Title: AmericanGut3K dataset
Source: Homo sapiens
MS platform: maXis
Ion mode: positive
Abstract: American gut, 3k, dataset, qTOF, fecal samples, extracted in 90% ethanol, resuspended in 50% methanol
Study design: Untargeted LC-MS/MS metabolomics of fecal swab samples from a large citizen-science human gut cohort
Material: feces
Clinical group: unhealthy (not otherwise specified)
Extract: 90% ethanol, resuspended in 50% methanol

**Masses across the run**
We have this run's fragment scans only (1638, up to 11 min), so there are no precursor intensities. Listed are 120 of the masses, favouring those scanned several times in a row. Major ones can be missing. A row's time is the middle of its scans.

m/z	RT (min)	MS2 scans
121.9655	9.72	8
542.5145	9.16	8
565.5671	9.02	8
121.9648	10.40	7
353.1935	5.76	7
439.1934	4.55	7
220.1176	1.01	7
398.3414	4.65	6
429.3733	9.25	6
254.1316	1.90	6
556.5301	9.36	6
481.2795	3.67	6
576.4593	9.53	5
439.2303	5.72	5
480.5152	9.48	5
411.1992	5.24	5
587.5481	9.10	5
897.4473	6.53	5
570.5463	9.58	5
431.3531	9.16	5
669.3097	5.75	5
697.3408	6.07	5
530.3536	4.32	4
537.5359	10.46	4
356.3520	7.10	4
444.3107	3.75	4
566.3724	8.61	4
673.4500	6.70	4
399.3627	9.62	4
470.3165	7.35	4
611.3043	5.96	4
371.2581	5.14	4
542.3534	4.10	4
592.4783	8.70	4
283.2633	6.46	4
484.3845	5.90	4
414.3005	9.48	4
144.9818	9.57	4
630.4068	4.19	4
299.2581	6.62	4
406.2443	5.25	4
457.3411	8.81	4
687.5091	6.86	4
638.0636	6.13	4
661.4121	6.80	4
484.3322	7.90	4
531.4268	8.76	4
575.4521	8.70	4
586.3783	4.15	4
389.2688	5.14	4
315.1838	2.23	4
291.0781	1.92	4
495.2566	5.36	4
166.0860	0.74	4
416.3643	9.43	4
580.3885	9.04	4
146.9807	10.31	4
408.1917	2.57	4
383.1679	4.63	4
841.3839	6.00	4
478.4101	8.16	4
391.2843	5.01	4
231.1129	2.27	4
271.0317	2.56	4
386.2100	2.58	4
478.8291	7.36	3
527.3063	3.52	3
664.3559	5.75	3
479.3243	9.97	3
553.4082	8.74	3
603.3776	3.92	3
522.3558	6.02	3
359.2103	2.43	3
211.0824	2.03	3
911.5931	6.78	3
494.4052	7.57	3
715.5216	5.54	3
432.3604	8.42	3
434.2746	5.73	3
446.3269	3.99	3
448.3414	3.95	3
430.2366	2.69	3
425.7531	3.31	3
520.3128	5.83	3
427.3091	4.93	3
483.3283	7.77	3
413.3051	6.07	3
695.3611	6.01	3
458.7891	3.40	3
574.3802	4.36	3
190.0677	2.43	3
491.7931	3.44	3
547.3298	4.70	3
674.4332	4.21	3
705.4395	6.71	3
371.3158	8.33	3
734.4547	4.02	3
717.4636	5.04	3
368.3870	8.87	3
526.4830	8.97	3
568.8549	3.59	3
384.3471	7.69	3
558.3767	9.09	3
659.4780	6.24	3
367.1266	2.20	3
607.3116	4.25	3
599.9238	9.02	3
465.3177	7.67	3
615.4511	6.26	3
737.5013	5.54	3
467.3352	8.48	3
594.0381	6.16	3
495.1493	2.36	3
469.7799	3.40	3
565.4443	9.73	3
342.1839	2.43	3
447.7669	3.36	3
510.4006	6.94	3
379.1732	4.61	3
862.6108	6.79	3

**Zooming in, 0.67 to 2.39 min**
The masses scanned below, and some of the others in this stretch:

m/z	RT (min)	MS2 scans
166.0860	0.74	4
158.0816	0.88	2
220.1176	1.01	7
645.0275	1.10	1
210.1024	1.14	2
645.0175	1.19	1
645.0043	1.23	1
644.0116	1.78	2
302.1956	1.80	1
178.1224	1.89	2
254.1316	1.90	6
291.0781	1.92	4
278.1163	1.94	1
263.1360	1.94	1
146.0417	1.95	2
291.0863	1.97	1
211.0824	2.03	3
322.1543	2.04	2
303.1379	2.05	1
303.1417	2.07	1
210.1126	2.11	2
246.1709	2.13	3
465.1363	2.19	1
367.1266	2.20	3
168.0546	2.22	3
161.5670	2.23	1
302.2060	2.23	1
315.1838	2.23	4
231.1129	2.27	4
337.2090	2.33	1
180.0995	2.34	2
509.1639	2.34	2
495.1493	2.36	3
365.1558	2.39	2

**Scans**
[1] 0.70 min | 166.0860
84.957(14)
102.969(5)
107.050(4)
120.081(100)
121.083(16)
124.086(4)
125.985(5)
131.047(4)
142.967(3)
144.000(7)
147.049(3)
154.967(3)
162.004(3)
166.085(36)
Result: Likely Phenylalanine, NC(Cc1ccccc1)C(=O)O (C9H11NO2, [M+H]+). This scan alone may not settle the call.
Peak formulas, by exact mass: m/z 120.081 C8H10N+ phenylalanine immonium | m/z 166.085 C9H12NO2+ (precursor)
Structure candidates for C9H11NO2 [M+H]+, most likely first: Phenylalanine, NC(Cc1ccccc1)C(=O)O 83% | none of these 17%

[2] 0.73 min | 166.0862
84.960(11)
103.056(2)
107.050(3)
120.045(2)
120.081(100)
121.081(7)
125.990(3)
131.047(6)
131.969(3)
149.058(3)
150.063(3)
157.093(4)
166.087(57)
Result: The ion is C9H12NO2+. This scan alone may not settle the call.
Peak formulas, by exact mass: m/z 120.081 C8H10N+ loss of CH2O2 | m/z 166.087 C9H12NO2+ (precursor)

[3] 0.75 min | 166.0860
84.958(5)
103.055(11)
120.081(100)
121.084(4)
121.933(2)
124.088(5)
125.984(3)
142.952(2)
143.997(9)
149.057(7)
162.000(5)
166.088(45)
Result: Ion C9H12NO2+, likely [M+H]+ of C9H11NO2; structure open. This scan alone may not settle the call.
Peak formulas, by exact mass: m/z 103.055 C8H7+ loss of CH5NO2 | m/z 120.081 C8H10N+ loss of CH2O2
Structure candidates, most likely first: Cinnamic acid, O=C(O)C=Cc1ccccc1 as [M+NH4]+ 6% | Phenylalanine, NC(Cc1ccccc1)C(=O)O as [M+H]+ 6% | none of these 88%

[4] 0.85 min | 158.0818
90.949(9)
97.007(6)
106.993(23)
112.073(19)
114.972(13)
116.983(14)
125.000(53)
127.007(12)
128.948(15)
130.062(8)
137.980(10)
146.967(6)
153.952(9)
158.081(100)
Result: Best ion formula, uncertain: C7H12NO3+. This scan alone may not settle the call.

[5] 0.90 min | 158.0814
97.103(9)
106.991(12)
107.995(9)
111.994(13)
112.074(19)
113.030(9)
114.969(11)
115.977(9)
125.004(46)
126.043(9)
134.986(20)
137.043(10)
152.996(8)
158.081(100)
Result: Best ion formula, uncertain: C7H12NO3+.

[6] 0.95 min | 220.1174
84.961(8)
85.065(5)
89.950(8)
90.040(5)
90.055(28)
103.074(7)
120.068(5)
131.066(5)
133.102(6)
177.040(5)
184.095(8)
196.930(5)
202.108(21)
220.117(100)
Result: Tentatively pantothenic acid, CC(C)(CO)C(O)C(=O)NCCC(=O)O or a related isomer (C9H17NO5, [M+H]+).

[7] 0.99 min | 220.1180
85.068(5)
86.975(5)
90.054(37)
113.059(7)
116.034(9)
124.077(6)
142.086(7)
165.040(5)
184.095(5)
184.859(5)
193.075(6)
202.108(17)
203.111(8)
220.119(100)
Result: Low-mass fragments fit 116.034 C4H6NO3+, 90.054 C3H8NO2+. No confident formula. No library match.

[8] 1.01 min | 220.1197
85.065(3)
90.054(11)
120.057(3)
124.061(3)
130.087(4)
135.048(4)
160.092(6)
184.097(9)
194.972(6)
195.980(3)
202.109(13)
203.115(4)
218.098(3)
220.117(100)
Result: Neutral losses: H2O to 202.109, 2 H2O to 184.097. Low-mass fragments fit 85.065 C5H9O+. No confident formula. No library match.

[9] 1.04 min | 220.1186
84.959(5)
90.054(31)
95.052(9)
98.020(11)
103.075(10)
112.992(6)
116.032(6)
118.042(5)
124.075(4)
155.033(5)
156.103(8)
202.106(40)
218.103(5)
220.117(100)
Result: Likely pantothenic acid, CC(C)(CO)C(O)C(=O)NCCC(=O)O (C9H17NO5, [M+H]+). Likely class: Organooxygen compounds. This scan alone may not settle the call.
Peak formulas, by exact mass: m/z 90.054 C3H8NO2+ loss of C6H10O3 | m/z 103.075 C5H11O2+ from *C(O)C(C)(C)CO | m/z 124.075 C7H10NO+ | m/z 202.106 C9H16NO4+ loss of H2O | m/z 220.117 C9H18NO5+ (precursor)
Structure candidates for C9H17NO5 [M+H]+, most likely first: pantothenic acid, CC(C)(CO)C(O)C(=O)NCCC(=O)O 86% | none of these 14%

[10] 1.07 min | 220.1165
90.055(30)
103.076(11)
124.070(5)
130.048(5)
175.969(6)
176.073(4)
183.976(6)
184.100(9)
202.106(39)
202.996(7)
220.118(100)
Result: The ion is C9H18NO5+. This scan alone may not settle the call.
Peak formulas, by exact mass: m/z 90.055 C3H8NO2+ loss of C6H10O3 | m/z 202.106 C9H16NO4+ loss of H2O | m/z 220.118 C9H18NO5+ (precursor)
Structure candidates for C9H17NO5 [M+H]+, most likely first: pantothenic acid, CC(C)(CO)C(O)C(=O)NCCC(=O)O 17% | none of these 83%

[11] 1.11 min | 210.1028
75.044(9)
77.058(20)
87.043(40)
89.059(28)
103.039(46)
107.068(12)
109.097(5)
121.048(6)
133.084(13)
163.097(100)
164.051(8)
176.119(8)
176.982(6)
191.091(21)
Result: No confident formula. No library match.

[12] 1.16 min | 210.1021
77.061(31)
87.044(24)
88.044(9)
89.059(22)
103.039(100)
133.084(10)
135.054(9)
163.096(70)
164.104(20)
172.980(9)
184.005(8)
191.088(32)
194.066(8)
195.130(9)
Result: Low-mass fragments fit 87.044 C4H7O2+. No confident formula. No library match.

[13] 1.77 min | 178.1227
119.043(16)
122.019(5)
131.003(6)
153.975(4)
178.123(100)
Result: Best ion formula, uncertain: C11H16NO+.

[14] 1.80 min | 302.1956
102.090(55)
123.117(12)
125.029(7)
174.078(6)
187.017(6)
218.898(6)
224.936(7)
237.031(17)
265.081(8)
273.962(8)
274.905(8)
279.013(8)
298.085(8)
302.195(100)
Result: The ion is C15H28NO5+. This scan alone may not settle the call.

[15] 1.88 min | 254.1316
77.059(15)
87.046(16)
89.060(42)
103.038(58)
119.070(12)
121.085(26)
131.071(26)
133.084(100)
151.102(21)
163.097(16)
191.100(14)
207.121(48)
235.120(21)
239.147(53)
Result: No confident formula. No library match.

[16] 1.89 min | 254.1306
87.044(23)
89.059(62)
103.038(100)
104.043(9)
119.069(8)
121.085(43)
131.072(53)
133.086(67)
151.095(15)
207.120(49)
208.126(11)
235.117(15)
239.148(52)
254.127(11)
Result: Reads as magnesium adduct ion (MgC8H21N3O3Na+).

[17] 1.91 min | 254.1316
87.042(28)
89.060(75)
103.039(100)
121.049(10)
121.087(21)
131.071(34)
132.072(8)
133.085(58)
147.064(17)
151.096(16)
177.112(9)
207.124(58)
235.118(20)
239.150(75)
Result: Reads as magnesium adduct ion (MgC8H21N3O3Na+).

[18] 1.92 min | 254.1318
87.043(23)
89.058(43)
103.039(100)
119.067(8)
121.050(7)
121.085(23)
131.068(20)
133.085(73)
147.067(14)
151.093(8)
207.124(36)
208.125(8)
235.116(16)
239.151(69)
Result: Reads as magnesium adduct ion (MgC8H21N3O3Na+).

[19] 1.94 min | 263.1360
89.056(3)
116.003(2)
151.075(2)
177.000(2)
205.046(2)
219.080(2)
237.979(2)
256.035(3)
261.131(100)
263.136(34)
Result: Best ion formula, uncertain: C12H20N2NaO3+. This ion alone may not settle the call.

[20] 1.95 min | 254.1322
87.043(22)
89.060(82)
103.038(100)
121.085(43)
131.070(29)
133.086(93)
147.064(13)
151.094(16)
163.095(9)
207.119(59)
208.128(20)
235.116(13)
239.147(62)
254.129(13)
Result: Low-mass fragments fit 121.085 C5H13O3+, 103.038 C4H7O3+, 87.043 C4H7O2+. No confident formula. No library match.

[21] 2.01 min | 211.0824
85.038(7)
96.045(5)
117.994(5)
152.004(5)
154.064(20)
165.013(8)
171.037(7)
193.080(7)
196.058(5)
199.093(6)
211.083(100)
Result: Best ion formula, uncertain: C8H11N4O3+.

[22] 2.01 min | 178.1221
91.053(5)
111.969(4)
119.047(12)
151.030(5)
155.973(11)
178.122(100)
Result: The ion is C11H16NO+.

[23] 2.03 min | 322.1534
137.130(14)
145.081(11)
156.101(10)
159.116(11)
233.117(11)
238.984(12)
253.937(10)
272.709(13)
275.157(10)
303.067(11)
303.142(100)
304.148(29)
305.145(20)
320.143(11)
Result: Best ion formula, uncertain: C19H20N3O2+. This scan alone may not settle the call.

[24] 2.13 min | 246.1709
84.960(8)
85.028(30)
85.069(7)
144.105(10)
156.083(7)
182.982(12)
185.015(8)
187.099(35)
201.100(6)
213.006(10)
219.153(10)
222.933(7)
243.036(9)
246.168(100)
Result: Best ion formula, uncertain: C12H24NO4+.

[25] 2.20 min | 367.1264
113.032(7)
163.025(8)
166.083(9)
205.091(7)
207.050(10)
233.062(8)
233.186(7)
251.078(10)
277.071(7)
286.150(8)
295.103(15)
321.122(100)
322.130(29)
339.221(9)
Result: Best ion formula, uncertain: C18H18F3N2O3+.
Peak formulas, by exact mass: m/z 113.032 C2H4F3N2+ | m/z 166.083 C7H11F3N+ | m/z 251.078 C13H10F3N2+ loss of C5H8O3 | m/z 295.103 C18H13F2N2+ | m/z 321.122 C17H16F3N2O+ loss of CH2O2 | m/z 322.130 C17H17F3N2O+•

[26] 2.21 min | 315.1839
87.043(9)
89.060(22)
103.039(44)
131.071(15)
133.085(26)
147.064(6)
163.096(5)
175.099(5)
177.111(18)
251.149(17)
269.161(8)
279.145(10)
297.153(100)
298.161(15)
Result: Reads as magnesium adduct ion (MgC15H31O3S+).

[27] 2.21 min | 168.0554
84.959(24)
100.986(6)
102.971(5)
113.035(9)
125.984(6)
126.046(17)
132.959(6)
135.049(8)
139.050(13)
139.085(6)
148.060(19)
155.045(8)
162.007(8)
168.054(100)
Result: No confident formula. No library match.

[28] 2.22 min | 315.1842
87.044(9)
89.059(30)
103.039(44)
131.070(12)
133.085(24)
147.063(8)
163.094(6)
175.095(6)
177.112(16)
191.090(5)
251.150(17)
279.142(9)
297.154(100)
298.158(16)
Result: Reads as magnesium adduct ion (MgC15H31O3S+).

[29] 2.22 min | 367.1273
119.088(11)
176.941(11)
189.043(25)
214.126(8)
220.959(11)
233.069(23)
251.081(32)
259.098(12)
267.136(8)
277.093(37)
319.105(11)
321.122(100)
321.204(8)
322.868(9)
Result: Ion C20H19N2O5+, likely [M+H]+ of C20H18N2O5; structure open. This scan alone may not settle the call.
Peak formulas, by exact mass: m/z 189.043 C10H7NO3+• | m/z 233.069 C15H9N2O+ loss of C5H10O4 | m/z 251.081 C15H11N2O2+ loss of C5H8O3 | m/z 259.098 C18H13NO+• | m/z 267.136 C18H19O2+ loss of C2N2O3 | m/z 277.093 C14H15NO5+• | m/z 321.122 C19H17N2O3+ loss of CH2O2

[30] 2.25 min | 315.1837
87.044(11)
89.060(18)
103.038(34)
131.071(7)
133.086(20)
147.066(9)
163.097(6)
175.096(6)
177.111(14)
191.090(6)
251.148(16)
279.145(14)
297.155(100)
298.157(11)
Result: Reads as magnesium adduct ion (MgC15H31O3S+).

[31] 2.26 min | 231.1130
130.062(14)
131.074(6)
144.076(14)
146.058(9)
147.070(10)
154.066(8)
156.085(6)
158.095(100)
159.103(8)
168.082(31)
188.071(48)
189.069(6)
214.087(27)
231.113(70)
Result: The ion is C13H15N2O2+. This scan alone may not settle the call.

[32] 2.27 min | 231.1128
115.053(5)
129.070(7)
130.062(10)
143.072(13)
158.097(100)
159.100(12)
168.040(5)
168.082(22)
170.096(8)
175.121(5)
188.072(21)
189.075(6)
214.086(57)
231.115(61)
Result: Neutral losses: NH3 to 214.086. Ranked ion formulas (unconfirmed): C13H15N2O2+ 0.92. If right, neutral C13H14N2O2, [M+H]+. Assuming C13H15N2O2+: fragments: 214.086 C13H12NO2+, 170.096 C12H12N+, 158.097 C11H12N+, 129.070 C10H9+, 115.053 C9H7+. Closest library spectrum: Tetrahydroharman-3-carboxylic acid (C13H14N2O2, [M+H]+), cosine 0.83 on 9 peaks; too weak to name it.

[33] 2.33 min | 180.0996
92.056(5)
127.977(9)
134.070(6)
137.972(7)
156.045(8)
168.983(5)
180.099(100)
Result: Best ion formula, uncertain: C8H15NNaO2+. This scan alone may not settle the call.

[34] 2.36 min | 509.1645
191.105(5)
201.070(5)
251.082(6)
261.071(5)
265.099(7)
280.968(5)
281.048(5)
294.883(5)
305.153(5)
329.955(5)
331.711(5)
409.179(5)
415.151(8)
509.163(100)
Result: Best ion formula, uncertain: C22H30NaO12+. This scan alone may not settle the call.

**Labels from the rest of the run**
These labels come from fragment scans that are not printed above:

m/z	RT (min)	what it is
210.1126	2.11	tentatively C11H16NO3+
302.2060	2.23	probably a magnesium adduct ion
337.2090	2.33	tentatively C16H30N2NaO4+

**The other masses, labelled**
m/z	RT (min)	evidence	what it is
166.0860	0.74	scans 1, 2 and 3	likely Phenylalanine, C9H11NO2 [M+H]+
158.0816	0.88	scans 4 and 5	tentatively C7H12NO3+
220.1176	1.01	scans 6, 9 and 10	likely pantothenic acid, C9H17NO5 [M+H]+
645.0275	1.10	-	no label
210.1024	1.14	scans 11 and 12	no label
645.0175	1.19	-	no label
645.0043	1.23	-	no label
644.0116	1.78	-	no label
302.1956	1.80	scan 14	probably C15H28NO5+
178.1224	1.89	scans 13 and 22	tentatively C11H16NO+
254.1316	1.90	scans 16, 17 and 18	probably a magnesium adduct ion
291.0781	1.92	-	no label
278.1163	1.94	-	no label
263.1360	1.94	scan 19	tentatively C12H20N2NaO3+
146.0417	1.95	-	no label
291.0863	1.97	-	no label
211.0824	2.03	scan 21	tentatively C8H11N4O3+
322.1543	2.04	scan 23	tentatively C19H20N3O2+
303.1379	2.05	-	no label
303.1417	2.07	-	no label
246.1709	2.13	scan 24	tentatively C12H24NO4+
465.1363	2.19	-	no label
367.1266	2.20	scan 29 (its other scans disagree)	probably C20H18N2O5 [M+H]+
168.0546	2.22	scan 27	no label
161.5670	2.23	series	likely an ethoxylated polymer, in a series 44.026 Da apart in neutral mass
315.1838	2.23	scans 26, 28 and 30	probably a magnesium adduct ion, in a PEG-type series, so probably a contaminant
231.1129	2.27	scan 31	probably C13H15N2O2+
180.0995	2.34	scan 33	tentatively C8H15NNaO2+
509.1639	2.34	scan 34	tentatively C22H30NaO12+
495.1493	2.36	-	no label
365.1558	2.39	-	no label